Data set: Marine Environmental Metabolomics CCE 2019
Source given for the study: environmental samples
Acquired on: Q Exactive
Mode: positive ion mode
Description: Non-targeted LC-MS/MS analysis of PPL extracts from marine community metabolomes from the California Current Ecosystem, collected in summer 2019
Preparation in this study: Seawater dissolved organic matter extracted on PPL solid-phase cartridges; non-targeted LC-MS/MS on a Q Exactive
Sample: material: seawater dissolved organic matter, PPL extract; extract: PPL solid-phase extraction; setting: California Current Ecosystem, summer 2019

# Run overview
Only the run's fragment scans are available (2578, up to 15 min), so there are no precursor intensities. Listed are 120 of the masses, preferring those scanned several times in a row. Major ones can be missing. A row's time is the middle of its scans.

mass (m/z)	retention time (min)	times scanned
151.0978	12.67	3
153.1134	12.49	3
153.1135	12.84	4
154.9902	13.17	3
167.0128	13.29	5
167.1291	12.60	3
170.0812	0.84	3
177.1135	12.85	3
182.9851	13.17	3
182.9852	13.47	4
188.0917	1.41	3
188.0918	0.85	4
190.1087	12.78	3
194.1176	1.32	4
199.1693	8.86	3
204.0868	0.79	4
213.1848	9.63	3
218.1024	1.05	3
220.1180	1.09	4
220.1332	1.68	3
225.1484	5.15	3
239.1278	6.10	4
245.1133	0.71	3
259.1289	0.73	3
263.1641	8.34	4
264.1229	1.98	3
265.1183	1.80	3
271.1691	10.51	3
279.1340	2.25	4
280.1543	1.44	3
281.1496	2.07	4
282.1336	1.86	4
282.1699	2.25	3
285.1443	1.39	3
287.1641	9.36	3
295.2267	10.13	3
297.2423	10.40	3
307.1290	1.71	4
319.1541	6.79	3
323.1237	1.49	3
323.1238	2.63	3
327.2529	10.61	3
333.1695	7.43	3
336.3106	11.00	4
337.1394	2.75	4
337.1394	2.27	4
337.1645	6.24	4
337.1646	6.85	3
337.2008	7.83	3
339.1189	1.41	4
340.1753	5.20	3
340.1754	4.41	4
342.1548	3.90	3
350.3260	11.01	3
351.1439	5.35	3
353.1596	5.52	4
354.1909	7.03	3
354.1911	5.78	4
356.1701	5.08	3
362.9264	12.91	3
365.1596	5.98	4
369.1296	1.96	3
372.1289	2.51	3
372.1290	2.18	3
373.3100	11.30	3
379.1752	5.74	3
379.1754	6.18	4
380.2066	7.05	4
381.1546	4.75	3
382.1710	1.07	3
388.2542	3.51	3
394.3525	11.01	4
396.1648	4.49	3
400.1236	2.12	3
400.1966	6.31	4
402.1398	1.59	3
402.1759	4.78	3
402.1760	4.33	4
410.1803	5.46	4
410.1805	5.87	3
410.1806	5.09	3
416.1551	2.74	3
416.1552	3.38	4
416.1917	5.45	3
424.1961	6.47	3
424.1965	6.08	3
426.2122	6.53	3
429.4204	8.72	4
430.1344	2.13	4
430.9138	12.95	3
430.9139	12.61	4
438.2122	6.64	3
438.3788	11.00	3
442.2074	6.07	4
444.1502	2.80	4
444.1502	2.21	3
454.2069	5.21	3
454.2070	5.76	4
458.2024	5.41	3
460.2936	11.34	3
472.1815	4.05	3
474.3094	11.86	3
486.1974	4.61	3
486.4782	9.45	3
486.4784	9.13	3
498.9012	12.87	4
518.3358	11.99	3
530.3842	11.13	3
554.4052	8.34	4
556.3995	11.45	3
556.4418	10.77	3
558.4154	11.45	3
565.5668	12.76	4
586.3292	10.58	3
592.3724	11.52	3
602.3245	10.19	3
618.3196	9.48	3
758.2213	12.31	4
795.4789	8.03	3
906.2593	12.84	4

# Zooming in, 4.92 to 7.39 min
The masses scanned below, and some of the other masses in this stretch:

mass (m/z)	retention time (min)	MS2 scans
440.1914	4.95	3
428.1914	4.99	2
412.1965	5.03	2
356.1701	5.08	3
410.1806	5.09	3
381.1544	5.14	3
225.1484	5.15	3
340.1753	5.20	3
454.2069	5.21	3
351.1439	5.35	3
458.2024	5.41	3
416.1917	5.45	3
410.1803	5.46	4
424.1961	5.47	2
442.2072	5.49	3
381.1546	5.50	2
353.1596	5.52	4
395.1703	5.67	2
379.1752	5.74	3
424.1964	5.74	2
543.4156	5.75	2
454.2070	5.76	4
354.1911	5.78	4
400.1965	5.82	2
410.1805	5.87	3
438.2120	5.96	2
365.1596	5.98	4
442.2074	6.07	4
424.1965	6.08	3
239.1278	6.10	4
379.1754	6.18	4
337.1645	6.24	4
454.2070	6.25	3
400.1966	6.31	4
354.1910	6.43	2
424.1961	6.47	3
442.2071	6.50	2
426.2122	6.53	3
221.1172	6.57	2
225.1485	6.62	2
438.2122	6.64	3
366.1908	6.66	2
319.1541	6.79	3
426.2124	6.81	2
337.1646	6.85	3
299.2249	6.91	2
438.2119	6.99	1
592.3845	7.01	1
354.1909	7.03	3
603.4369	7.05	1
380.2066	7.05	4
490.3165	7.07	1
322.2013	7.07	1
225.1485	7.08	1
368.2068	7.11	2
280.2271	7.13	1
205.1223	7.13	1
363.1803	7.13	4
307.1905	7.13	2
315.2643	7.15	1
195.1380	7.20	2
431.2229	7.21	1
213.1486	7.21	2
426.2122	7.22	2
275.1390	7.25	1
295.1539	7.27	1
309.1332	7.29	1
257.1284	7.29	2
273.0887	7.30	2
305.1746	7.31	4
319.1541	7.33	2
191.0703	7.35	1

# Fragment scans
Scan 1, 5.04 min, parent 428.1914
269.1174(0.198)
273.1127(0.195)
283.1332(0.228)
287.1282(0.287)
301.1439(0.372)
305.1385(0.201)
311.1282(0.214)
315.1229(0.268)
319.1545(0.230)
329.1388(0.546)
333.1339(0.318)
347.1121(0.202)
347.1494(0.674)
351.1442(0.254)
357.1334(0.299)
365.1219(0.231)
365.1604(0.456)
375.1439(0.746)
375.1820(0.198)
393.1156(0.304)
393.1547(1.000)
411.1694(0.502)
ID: Likely formula C20H26O9 ([M+NH4]+, ion C20H30NO9+).
Peaks: 269.1174 C17H17O3+ | 283.1332 C18H19O3+ | 287.1282 C17H19O4+ | 301.1439 C18H21O4+ | 305.1385 C17H21O5+ | 311.1282 C19H19O4+ | 315.1229 C18H19O5+ | 319.1545 C18H23O5+ | 329.1388 C19H21O5+ | 333.1339 C18H21O6+ | 347.1494 C19H23O6+ | 351.1442 C18H23O7+ | 357.1334 C20H21O6+ | 365.1604 C19H25O7+ | 375.1439 C20H23O7+ | 393.1547 C20H25O8+

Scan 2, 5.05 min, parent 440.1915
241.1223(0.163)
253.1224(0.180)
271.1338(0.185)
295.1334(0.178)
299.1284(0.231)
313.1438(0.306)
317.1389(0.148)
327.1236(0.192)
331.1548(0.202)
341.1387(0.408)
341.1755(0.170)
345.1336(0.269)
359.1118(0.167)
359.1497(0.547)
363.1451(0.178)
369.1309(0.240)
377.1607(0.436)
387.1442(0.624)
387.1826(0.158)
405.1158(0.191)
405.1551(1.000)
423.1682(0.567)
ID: Likely formula C21H26O9 ([M+NH4]+, ion C21H30NO9+).
Peaks: 241.1223 C16H17O2+ | 271.1338 C17H19O3+ | 295.1334 C19H19O3+ | 299.1284 C18H19O4+ | 313.1438 C19H21O4+ | 317.1389 C18H21O5+ | 327.1236 C19H19O5+ | 331.1548 C19H23O5+ | 341.1387 C20H21O5+ | 345.1336 C19H21O6+ | 359.1497 C20H23O6+ | 363.1451 C19H23O7+ | 377.1607 C20H25O7+ | 387.1442 C21H23O7+ | 405.1551 C21H25O8+

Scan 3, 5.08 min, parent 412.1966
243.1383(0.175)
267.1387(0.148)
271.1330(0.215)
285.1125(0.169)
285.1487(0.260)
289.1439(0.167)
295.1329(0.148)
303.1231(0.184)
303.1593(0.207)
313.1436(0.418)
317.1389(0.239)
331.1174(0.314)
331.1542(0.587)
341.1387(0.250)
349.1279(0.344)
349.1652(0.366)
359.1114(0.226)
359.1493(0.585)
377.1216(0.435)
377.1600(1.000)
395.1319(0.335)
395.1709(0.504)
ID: Likely formula C20H26O8 ([M+NH4]+, ion C20H30NO8+).
Peaks: 243.1383 C16H19O2+ | 267.1387 C18H19O2+ | 271.1330 C17H19O3+ | 285.1125 C17H17O4+ | 285.1487 C18H21O3+ | 289.1439 C17H21O4+ | 295.1329 C19H19O3+ | 303.1231 C17H19O5+ | 303.1593 C18H23O4+ | 313.1436 C19H21O4+ | 317.1389 C18H21O5+ | 331.1542 C19H23O5+ | 341.1387 C20H21O5+ | 349.1652 C19H25O6+ | 359.1493 C20H23O6+ | 377.1600 C20H25O7+ | 395.1709 C20H27O8+

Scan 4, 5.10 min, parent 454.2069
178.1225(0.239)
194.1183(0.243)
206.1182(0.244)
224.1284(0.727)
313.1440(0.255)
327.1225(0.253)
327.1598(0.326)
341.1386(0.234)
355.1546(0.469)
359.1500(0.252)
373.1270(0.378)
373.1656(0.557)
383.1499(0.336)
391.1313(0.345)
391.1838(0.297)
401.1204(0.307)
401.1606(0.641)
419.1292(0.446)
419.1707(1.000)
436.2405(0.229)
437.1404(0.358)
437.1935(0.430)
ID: Ion formula C22H32NO9+; adduct and structure open.
Peaks: 178.1225 C11H16NO+ | 194.1183 C11H16NO2+ | 206.1182 C12H16NO2+ | 224.1284 C12H18NO3+ | 313.1440 C19H21O4+ | 327.1598 C20H23O4+ | 341.1386 C20H21O5+ | 355.1546 C21H23O5+ | 359.1500 C20H23O6+ | 373.1656 C21H25O6+ | 383.1499 C22H23O6+ | 391.1838 C17H29NO9+• | 401.1606 C22H25O7+ | 419.1707 C22H27O8+

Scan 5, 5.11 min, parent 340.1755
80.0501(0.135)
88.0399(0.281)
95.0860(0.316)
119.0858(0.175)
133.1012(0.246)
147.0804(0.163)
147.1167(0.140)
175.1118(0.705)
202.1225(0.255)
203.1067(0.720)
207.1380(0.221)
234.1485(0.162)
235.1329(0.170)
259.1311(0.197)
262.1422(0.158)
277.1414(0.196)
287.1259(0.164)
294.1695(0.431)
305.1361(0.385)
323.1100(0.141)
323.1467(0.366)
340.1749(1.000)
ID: Ion formula C17H26NO6+; adduct and structure open.
Peaks: 80.0501 C5H6N+ | 88.0399 C3H6NO2+ | 95.0860 C7H11+ | 119.0858 C9H11+ | 147.0804 C10H11O+ | 147.1167 C11H15+ | 175.1118 C12H15O+ | 202.1225 C13H16NO+ | 203.1067 C13H15O2+ | 207.1380 C13H19O2+ | 235.1329 C14H19O3+ | 340.1749 C17H26NO6+ precursor

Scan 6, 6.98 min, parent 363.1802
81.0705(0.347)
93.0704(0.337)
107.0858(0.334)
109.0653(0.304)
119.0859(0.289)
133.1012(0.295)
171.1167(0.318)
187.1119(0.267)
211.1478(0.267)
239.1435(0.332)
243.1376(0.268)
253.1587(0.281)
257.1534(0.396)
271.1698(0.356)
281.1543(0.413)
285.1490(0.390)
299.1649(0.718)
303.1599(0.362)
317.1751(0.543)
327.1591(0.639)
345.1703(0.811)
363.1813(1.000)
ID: Ion formula C20H27O6+; adduct and structure open.
Peaks: 81.0705 C6H9+ | 93.0704 C7H9+ | 107.0858 C8H11+ | 109.0653 C7H9O+ | 119.0859 C9H11+ | 171.1167 C13H15+ | 187.1119 C13H15O+ | 211.1478 C16H19+ | 239.1435 C17H19O+ | 253.1587 C18H21O+ | 257.1534 C17H21O2+ | 271.1698 C18H23O2+ | 281.1543 C19H21O2+ | 285.1490 C18H21O3+ | 299.1649 C19H23O3+ | 303.1599 C18H23O4+ | 317.1751 C19H25O4+ | 327.1591 C20H23O4+ | 345.1703 C20H25O5+ | 363.1813 C20H27O6+ precursor

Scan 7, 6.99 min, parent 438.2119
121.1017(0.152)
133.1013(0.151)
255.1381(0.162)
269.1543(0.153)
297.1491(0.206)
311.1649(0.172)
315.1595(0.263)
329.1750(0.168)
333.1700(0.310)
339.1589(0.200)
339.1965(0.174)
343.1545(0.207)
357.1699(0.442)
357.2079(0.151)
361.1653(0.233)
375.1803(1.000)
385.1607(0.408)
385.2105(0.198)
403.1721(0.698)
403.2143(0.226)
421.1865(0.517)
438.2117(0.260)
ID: Likely formula C22H28O8 ([M+NH4]+, ion C22H32NO8+).
Peaks: 255.1381 C17H19O2+ | 269.1543 C18H21O2+ | 297.1491 C19H21O3+ | 311.1649 C20H23O3+ | 315.1595 C19H23O4+ | 329.1750 C20H25O4+ | 333.1700 C19H25O5+ | 343.1545 C20H23O5+ | 357.1699 C21H25O5+ | 361.1653 C20H25O6+ | 375.1803 C21H27O6+ | 385.2105 C19H31NO7+• | 421.1865 C22H29O8+ | 438.2117 C22H32NO8+ precursor

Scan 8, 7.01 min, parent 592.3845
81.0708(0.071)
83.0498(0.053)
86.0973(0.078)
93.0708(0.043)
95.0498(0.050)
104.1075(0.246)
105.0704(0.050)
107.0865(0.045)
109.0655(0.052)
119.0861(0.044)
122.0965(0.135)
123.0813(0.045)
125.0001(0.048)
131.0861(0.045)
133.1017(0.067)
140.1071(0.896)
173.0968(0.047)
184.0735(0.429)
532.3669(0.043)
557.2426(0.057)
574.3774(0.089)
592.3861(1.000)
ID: The ion is best explained as C33H54NO8+.
Peaks: 81.0708 C6H9+ | 83.0498 C5H7O+ | 86.0973 C5H12N+ | 93.0708 C7H9+ | 95.0498 C6H7O+ | 104.1075 C5H14NO+ | 105.0704 C8H9+ | 107.0865 C8H11+ | 109.0655 C7H9O+ | 119.0861 C9H11+ | 122.0965 C8H12N+ | 123.0813 C8H11O+ | 131.0861 C10H11+ | 140.1071 C8H14NO+ | 173.0968 C12H13O+ | 574.3774 C33H52NO7+ | 592.3861 C33H54NO8+ precursor

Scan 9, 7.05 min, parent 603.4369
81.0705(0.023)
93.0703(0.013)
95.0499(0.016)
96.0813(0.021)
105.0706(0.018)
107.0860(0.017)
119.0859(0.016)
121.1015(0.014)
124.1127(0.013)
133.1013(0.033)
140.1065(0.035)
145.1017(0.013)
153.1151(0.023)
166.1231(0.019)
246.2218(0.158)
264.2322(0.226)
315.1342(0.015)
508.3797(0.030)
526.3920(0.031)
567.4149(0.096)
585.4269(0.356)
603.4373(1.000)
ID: Ion formula C35H59N2O6+; adduct and structure open.
Peaks: 81.0705 C6H9+ | 95.0499 C6H7O+ | 96.0813 C6H10N+ | 105.0706 C8H9+ | 107.0860 C8H11+ | 119.0859 C9H11+ | 140.1065 C8H14NO+ | 166.1231 C10H16NO+ | 246.2218 C17H28N+ | 264.2322 C17H30NO+ | 315.1342 C17H19N2O4+ | 508.3797 C33H50NO3+ | 526.3920 C33H52NO4+ | 585.4269 C35H57N2O5+ | 603.4373 C35H59N2O6+ precursor

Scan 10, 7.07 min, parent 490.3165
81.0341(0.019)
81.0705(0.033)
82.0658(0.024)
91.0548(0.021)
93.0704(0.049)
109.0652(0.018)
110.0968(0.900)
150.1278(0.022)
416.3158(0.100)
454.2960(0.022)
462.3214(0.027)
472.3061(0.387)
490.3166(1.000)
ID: Ion formula C28H44NO6+; adduct and structure open.
Peaks: 93.0704 C7H9+ | 110.0968 C7H12N+ | 472.3061 C28H42NO5+ | 490.3166 C28H44NO6+ precursor

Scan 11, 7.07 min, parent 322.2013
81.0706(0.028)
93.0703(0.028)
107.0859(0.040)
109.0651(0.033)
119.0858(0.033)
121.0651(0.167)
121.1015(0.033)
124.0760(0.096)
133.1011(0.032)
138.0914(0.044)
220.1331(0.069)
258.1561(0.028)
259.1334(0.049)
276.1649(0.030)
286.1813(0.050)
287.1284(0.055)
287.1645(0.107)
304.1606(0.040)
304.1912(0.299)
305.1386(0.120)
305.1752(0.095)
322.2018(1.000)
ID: Ion formula C18H28NO4+; adduct and structure open.
Peaks: 81.0706 C6H9+ | 93.0703 C7H9+ | 107.0859 C8H11+ | 109.0651 C7H9O+ | 119.0858 C9H11+ | 121.0651 C8H9O+ | 124.0760 C7H10NO+ | 138.0914 C8H12NO+ | 220.1331 C13H18NO2+ | 259.1334 C16H19O3+ | 286.1813 C18H24NO2+ | 287.1645 C18H23O3+ | 304.1912 C18H26NO3+ | 305.1752 C18H25O4+ | 322.2018 C18H28NO4+ precursor

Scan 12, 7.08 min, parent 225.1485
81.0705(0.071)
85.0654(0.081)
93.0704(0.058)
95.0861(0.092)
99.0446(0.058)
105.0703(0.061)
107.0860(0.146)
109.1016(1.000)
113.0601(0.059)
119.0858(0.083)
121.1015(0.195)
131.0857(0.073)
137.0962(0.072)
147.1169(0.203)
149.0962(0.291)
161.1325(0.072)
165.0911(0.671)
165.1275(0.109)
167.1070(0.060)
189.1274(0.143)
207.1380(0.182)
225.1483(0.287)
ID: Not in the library, but it fragments like 7-methylidene-10-oxo-4-propan-2-ylundec-5-enoic acid (C=C(C=CC(CCC(=O)O)C(C)C)CCC(C)=O) offset by -28.0313 = -C2H4. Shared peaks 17, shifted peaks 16. Formula C13H20O3, [M+H]+. Treat the relationship as a lead only.
Peaks: 81.0705 C6H9+ | 85.0654 C5H9O+ | 93.0704 C7H9+ | 95.0861 C7H11+ | 99.0446 C5H7O2+ | 105.0703 C8H9+ | 107.0860 C8H11+ | 109.1016 C8H13+ | 113.0601 C6H9O2+ | 119.0858 C9H11+ | 131.0857 C10H11+ | 137.0962 C9H13O+ | 147.1169 C11H15+ | 149.0962 C10H13O+ | 161.1325 C12H17+ | 165.0911 C10H13O2+ | 165.1275 C11H17O+ | 167.1070 C10H15O2+ | 189.1274 C13H17O+ | 207.1380 C13H19O2+ | 225.1483 C13H21O3+ precursor

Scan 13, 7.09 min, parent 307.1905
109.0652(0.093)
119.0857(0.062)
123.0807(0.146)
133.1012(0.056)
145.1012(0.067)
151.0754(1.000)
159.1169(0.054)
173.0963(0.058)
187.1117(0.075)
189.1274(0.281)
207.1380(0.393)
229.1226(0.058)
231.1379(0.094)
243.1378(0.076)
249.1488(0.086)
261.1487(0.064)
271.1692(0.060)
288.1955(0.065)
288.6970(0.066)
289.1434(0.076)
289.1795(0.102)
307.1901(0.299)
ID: Ion formula C18H27O4+; adduct and structure open.
Peaks: 109.0652 C7H9O+ | 119.0857 C9H11+ | 123.0807 C8H11O+ | 151.0754 C9H11O2+ | 159.1169 C12H15+ | 173.0963 C12H13O+ | 187.1117 C13H15O+ | 189.1274 C13H17O+ | 207.1380 C13H19O2+ | 229.1226 C15H17O2+ | 231.1379 C15H19O2+ | 243.1378 C16H19O2+ | 249.1488 C15H21O3+ | 261.1487 C16H21O3+ | 271.1692 C18H23O2+ | 307.1901 C18H27O4+ precursor

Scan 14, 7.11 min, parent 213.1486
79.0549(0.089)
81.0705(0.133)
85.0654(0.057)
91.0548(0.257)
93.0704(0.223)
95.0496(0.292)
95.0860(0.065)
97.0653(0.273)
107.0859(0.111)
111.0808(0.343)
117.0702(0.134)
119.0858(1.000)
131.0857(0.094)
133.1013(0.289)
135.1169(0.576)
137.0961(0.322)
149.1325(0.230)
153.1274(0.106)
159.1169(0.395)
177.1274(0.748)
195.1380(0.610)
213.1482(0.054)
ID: Likely formula C12H20O3 ([M+H]+, ion C12H21O3+).
Peaks: 79.0549 C6H7+ | 81.0705 C6H9+ | 85.0654 C5H9O+ | 91.0548 C7H7+ | 93.0704 C7H9+ | 95.0496 C6H7O+ | 95.0860 C7H11+ | 97.0653 C6H9O+ | 107.0859 C8H11+ | 111.0808 C7H11O+ | 117.0702 C9H9+ | 119.0858 C9H11+ | 131.0857 C10H11+ | 135.1169 C10H15+ | 137.0961 C9H13O+ | 149.1325 C11H17+ | 153.1274 C10H17O+ | 159.1169 C12H15+ | 177.1274 C12H17O+ | 195.1380 C12H19O2+ | 213.1482 C12H21O3+ precursor

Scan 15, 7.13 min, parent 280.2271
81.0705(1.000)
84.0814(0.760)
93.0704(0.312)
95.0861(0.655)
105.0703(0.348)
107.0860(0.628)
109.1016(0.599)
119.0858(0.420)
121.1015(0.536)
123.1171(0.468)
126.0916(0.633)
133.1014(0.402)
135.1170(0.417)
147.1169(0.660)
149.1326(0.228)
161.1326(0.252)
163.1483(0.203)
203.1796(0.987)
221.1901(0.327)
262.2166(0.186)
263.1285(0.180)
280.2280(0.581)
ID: Ion formula C17H30NO2+; adduct and structure open. Likely class: Prenol lipids.
Peaks: 81.0705 C6H9+ | 84.0814 C5H10N+ | 93.0704 C7H9+ | 95.0861 C7H11+ | 105.0703 C8H9+ | 107.0860 C8H11+ | 109.1016 C8H13+ | 119.0858 C9H11+ | 123.1171 C9H15+ | 126.0916 C7H12NO+ | 135.1170 C10H15+ | 147.1169 C11H15+ | 149.1326 C11H17+ | 161.1326 C12H17+ | 163.1483 C12H19+ | 203.1796 C15H23+ | 221.1901 C15H25O+ | 262.2166 C17H28NO+ | 280.2280 C17H30NO2+ precursor

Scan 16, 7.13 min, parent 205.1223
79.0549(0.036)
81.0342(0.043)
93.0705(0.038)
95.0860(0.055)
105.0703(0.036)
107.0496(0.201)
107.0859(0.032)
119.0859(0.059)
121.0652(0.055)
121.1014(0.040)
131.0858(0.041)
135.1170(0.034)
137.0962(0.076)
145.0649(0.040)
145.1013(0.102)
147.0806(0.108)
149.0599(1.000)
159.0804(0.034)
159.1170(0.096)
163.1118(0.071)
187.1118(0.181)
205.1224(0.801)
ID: Ion formula C13H17O2+; adduct and structure open.
Peaks: 81.0342 C5H5O+ | 95.0860 C7H11+ | 107.0496 C7H7O+ | 119.0859 C9H11+ | 121.0652 C8H9O+ | 131.0858 C10H11+ | 137.0962 C9H13O+ | 145.0649 C10H9O+ | 147.0806 C10H11O+ | 149.0599 C9H9O2+ | 159.1170 C12H15+ | 163.1118 C11H15O+ | 187.1118 C13H15O+ | 205.1224 C13H17O2+ precursor

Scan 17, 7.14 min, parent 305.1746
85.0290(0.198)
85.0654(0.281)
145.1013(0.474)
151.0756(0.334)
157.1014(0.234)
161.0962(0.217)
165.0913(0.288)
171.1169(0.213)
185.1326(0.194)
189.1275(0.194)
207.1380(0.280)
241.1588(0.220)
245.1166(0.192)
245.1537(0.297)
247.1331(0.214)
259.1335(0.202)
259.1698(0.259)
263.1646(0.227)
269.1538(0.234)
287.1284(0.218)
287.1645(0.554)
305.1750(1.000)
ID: Ion formula C18H25O4+; adduct and structure open.
Peaks: 85.0290 C4H5O2+ | 85.0654 C5H9O+ | 151.0756 C9H11O2+ | 157.1014 C12H13+ | 161.0962 C11H13O+ | 165.0913 C10H13O2+ | 171.1169 C13H15+ | 185.1326 C14H17+ | 189.1275 C13H17O+ | 207.1380 C13H19O2+ | 241.1588 C17H21O+ | 245.1537 C16H21O2+ | 247.1331 C15H19O3+ | 259.1335 C16H19O3+ | 259.1698 C17H23O2+ | 263.1646 C16H23O3+ | 269.1538 C18H21O2+ | 287.1645 C18H23O3+ | 305.1750 C18H25O4+ precursor

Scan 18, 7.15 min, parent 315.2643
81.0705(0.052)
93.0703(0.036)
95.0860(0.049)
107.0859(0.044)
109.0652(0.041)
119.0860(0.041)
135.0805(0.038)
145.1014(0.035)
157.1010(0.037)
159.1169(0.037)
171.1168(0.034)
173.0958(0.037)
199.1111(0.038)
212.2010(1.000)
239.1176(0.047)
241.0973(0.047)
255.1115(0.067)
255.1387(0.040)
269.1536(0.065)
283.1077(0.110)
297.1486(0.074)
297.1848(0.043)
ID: Ion formula C17H35N2O3+; adduct and structure open.
Peaks: 81.0705 C6H9+ | 95.0860 C7H11+ | 107.0859 C8H11+ | 109.0652 C7H9O+ | 119.0860 C9H11+ | 212.2010 C13H26NO+

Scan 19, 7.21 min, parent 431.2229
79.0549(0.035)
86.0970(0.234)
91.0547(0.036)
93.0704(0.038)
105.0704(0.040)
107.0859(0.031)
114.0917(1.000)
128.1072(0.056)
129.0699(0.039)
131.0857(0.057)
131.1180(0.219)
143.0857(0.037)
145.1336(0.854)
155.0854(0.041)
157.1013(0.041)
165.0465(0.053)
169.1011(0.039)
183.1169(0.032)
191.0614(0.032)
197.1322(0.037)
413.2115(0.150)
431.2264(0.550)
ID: Best formula C26H27FN4O as [M+H]+; not identified further.
Peaks: 86.0970 C5H12N+ | 114.0917 C6H12NO+ | 128.1072 C7H14NO+ | 131.0857 C10H11+ | 131.1180 C6H15N2O+ | 145.1336 C7H17N2O+ | 155.0854 C12H11+ | 157.1013 C12H13+ | 165.0465 C8H6FN2O+ | 431.2264 C26H28FN4O+ precursor

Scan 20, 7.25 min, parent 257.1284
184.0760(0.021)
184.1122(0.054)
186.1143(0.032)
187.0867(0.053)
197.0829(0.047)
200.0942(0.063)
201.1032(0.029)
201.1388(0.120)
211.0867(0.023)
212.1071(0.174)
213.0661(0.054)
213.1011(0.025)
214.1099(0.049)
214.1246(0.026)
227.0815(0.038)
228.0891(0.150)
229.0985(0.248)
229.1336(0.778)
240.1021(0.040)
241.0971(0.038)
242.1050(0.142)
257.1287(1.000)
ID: Ion formula C15H17N2O2+; adduct and structure open.
Peaks: 184.1122 C13H14N+ | 187.0867 C11H11N2O+ | 201.1388 C13H17N2+ | 212.1071 C14H14NO+ | 213.0661 C12H9N2O2+ | 227.0815 C13H11N2O2+ | 228.0891 C13H12N2O2+• | 229.0985 C13H13N2O2+ | 229.1336 C14H17N2O+ | 240.1021 C15H14NO2+ | 241.0971 C14H13N2O2+ | 242.1050 C14H14N2O2+• | 257.1287 C15H17N2O2+ precursor

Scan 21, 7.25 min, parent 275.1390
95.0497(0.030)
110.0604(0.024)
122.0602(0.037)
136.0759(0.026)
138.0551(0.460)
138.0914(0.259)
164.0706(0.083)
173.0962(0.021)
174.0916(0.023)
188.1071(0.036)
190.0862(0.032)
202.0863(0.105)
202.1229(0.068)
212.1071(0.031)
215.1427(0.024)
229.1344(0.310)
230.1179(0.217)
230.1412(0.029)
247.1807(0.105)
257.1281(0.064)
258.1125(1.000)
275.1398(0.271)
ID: Likely formula C15H18N2O3 ([M+H]+, ion C15H19N2O3+).
Peaks: 138.0551 C7H8NO2+ | 138.0914 C8H12NO+ | 164.0706 C9H10NO2+ | 202.0863 C12H12NO2+ | 202.1229 C13H16NO+ | 229.1344 C14H17N2O+ | 230.1179 C14H16NO2+ | 258.1125 C15H16NO3+ | 275.1398 C15H19N2O3+ precursor

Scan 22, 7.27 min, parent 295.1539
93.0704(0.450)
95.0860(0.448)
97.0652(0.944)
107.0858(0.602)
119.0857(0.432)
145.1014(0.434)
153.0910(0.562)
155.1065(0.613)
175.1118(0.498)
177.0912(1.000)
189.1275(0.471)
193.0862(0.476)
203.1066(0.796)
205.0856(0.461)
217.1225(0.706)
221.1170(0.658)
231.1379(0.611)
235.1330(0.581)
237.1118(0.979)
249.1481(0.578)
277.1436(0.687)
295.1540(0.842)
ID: Ion formula C16H23O5+; adduct and structure open.
Peaks: 93.0704 C7H9+ | 95.0860 C7H11+ | 97.0652 C6H9O+ | 107.0858 C8H11+ | 119.0857 C9H11+ | 153.0910 C9H13O2+ | 155.1065 C9H15O2+ | 175.1118 C12H15O+ | 177.0912 C11H13O2+ | 189.1275 C13H17O+ | 193.0862 C11H13O3+ | 203.1066 C13H15O2+ | 205.0856 C12H13O3+ | 217.1225 C14H17O2+ | 221.1170 C13H17O3+ | 231.1379 C15H19O2+ | 235.1330 C14H19O3+ | 277.1436 C16H21O4+ | 295.1540 C16H23O5+ precursor

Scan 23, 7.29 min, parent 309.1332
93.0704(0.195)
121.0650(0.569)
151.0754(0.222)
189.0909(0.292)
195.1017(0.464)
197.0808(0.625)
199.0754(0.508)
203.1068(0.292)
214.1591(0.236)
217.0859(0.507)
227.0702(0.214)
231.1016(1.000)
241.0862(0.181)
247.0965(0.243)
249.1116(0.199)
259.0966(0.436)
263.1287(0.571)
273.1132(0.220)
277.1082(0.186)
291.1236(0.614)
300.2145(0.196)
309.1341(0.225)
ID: Likely formula C16H20O6 ([M+H]+, ion C16H21O6+).
Peaks: 93.0704 C7H9+ | 121.0650 C8H9O+ | 151.0754 C9H11O2+ | 189.0909 C12H13O2+ | 195.1017 C11H15O3+ | 197.0808 C10H13O4+ | 199.0754 C13H11O2+ | 203.1068 C13H15O2+ | 217.0859 C13H13O3+ | 227.0702 C14H11O3+ | 231.1016 C14H15O3+ | 241.0862 C15H13O3+ | 247.0965 C14H15O4+ | 259.0966 C15H15O4+ | 263.1287 C15H19O4+ | 273.1132 C16H17O4+ | 277.1082 C15H17O5+ | 291.1236 C16H19O5+ | 309.1341 C16H21O6+ precursor

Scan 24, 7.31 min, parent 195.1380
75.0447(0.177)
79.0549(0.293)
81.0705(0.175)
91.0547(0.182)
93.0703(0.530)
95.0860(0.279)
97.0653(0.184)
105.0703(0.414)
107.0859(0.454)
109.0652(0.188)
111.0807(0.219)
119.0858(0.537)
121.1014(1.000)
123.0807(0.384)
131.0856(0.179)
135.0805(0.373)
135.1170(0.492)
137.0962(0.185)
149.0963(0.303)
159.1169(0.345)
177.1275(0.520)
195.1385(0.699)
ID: This mass peaks at the same time as that of scan 14, and together they fit one molecule, C12H20O3, as [M+H]+ there and [M+H-H2O]+ here. So this ion is probably C12H19O2+.
Peaks: 75.0447 C3H7O2+ | 79.0549 C6H7+ | 81.0705 C6H9+ | 91.0547 C7H7+ | 93.0703 C7H9+ | 95.0860 C7H11+ | 97.0653 C6H9O+ | 105.0703 C8H9+ | 107.0859 C8H11+ | 109.0652 C7H9O+ | 111.0807 C7H11O+ | 119.0858 C9H11+ | 123.0807 C8H11O+ | 131.0856 C10H11+ | 135.0805 C9H11O+ | 135.1170 C10H15+ | 137.0962 C9H13O+ | 149.0963 C10H13O+ | 159.1169 C12H15+ | 177.1275 C12H17O+ | 195.1385 C12H19O2+ precursor

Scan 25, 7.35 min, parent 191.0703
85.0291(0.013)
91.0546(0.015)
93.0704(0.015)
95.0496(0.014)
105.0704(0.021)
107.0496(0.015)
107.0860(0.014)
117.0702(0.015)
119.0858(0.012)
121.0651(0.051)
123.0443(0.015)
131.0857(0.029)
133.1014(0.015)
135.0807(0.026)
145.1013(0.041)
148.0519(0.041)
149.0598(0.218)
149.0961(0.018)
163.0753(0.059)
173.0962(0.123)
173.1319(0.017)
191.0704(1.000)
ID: Ion formula C11H11O3+; adduct and structure open.
Peaks: 85.0291 C4H5O2+ | 91.0546 C7H7+ | 93.0704 C7H9+ | 95.0496 C6H7O+ | 105.0704 C8H9+ | 107.0496 C7H7O+ | 107.0860 C8H11+ | 117.0702 C9H9+ | 119.0858 C9H11+ | 121.0651 C8H9O+ | 123.0443 C7H7O2+ | 135.0807 C9H11O+ | 148.0519 C9H8O2+• | 149.0598 C9H9O2+ | 163.0753 C10H11O2+ | 191.0704 C11H11O3+ precursor

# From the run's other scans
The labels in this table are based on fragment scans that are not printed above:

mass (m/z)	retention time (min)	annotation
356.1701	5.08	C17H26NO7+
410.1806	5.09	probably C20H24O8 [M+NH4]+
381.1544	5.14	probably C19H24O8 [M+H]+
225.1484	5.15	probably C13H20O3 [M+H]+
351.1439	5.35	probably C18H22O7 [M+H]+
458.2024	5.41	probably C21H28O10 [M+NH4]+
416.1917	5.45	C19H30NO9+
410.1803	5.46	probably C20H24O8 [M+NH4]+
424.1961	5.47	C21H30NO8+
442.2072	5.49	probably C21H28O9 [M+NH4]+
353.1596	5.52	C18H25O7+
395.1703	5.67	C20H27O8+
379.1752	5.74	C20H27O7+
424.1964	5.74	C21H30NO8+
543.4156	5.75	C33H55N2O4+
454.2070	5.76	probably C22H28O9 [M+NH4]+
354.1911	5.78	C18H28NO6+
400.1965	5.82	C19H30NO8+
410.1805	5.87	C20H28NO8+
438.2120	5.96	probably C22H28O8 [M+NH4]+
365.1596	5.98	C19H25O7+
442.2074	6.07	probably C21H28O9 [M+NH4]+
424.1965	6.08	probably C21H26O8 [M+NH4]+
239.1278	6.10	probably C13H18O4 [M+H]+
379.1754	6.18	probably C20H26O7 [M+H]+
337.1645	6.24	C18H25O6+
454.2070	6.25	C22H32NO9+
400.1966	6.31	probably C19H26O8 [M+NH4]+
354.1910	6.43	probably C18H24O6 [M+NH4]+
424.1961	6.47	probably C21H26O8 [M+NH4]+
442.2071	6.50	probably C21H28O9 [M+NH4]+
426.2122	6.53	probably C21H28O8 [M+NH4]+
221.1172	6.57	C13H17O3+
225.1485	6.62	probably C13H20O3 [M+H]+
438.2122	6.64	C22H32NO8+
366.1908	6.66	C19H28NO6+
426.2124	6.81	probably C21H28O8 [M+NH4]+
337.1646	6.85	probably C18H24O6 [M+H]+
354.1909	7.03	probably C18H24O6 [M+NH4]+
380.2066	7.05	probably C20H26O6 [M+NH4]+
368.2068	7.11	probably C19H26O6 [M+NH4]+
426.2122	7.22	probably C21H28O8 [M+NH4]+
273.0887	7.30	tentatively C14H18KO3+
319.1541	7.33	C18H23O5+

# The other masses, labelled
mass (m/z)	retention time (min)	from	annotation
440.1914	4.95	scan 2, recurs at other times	probably C21H26O9 [M+NH4]+ (perhaps background, or a peak's tail)
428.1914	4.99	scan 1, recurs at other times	probably C20H26O9 [M+NH4]+ (perhaps background, or a peak's tail)
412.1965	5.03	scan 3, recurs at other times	probably C20H26O8 [M+NH4]+ (perhaps background, or a peak's tail)
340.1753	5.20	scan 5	C17H26NO6+
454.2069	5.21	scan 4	C22H32NO9+
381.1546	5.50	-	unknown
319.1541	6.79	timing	probably [M+H-H2O]+ of the molecule that gives 337.1646 (C18H24O6)
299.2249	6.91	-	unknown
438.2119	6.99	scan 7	probably C22H28O8 [M+NH4]+
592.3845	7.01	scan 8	C33H54NO8+
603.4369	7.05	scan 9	C35H59N2O6+
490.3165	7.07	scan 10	C28H44NO6+
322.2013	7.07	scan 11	C18H28NO4+
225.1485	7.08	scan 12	probably C13H20O3 [M+H]+
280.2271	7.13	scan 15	C17H30NO2+
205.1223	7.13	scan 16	C13H17O2+
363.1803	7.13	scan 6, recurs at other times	C20H27O6+ (perhaps background, or a peak's tail)
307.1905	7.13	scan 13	C18H27O4+
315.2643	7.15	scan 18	C17H35N2O3+
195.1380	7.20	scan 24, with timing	probably [M+H-H2O]+ of the molecule that gives 213.1486 (C12H20O3)
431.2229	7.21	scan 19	probably C26H27FN4O [M+H]+
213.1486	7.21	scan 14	probably C12H20O3 [M+H]+
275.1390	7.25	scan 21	probably C15H18N2O3 [M+H]+
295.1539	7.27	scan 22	C16H23O5+
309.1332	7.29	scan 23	probably C16H20O6 [M+H]+
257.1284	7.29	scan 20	C15H17N2O2+
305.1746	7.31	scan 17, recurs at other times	C18H25O4+ (perhaps background, or a peak's tail)
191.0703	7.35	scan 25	C11H11O3+

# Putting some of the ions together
- At 6.85 min, 2 masses probably come from one molecule, C18H24O6: 337.1646 [M+H]+ and 319.1541 [M+H-H2O]+.
- At 7.21 min, 2 masses probably come from one molecule, C12H20O3: 213.1486 [M+H]+ and 195.1380 [M+H-H2O]+.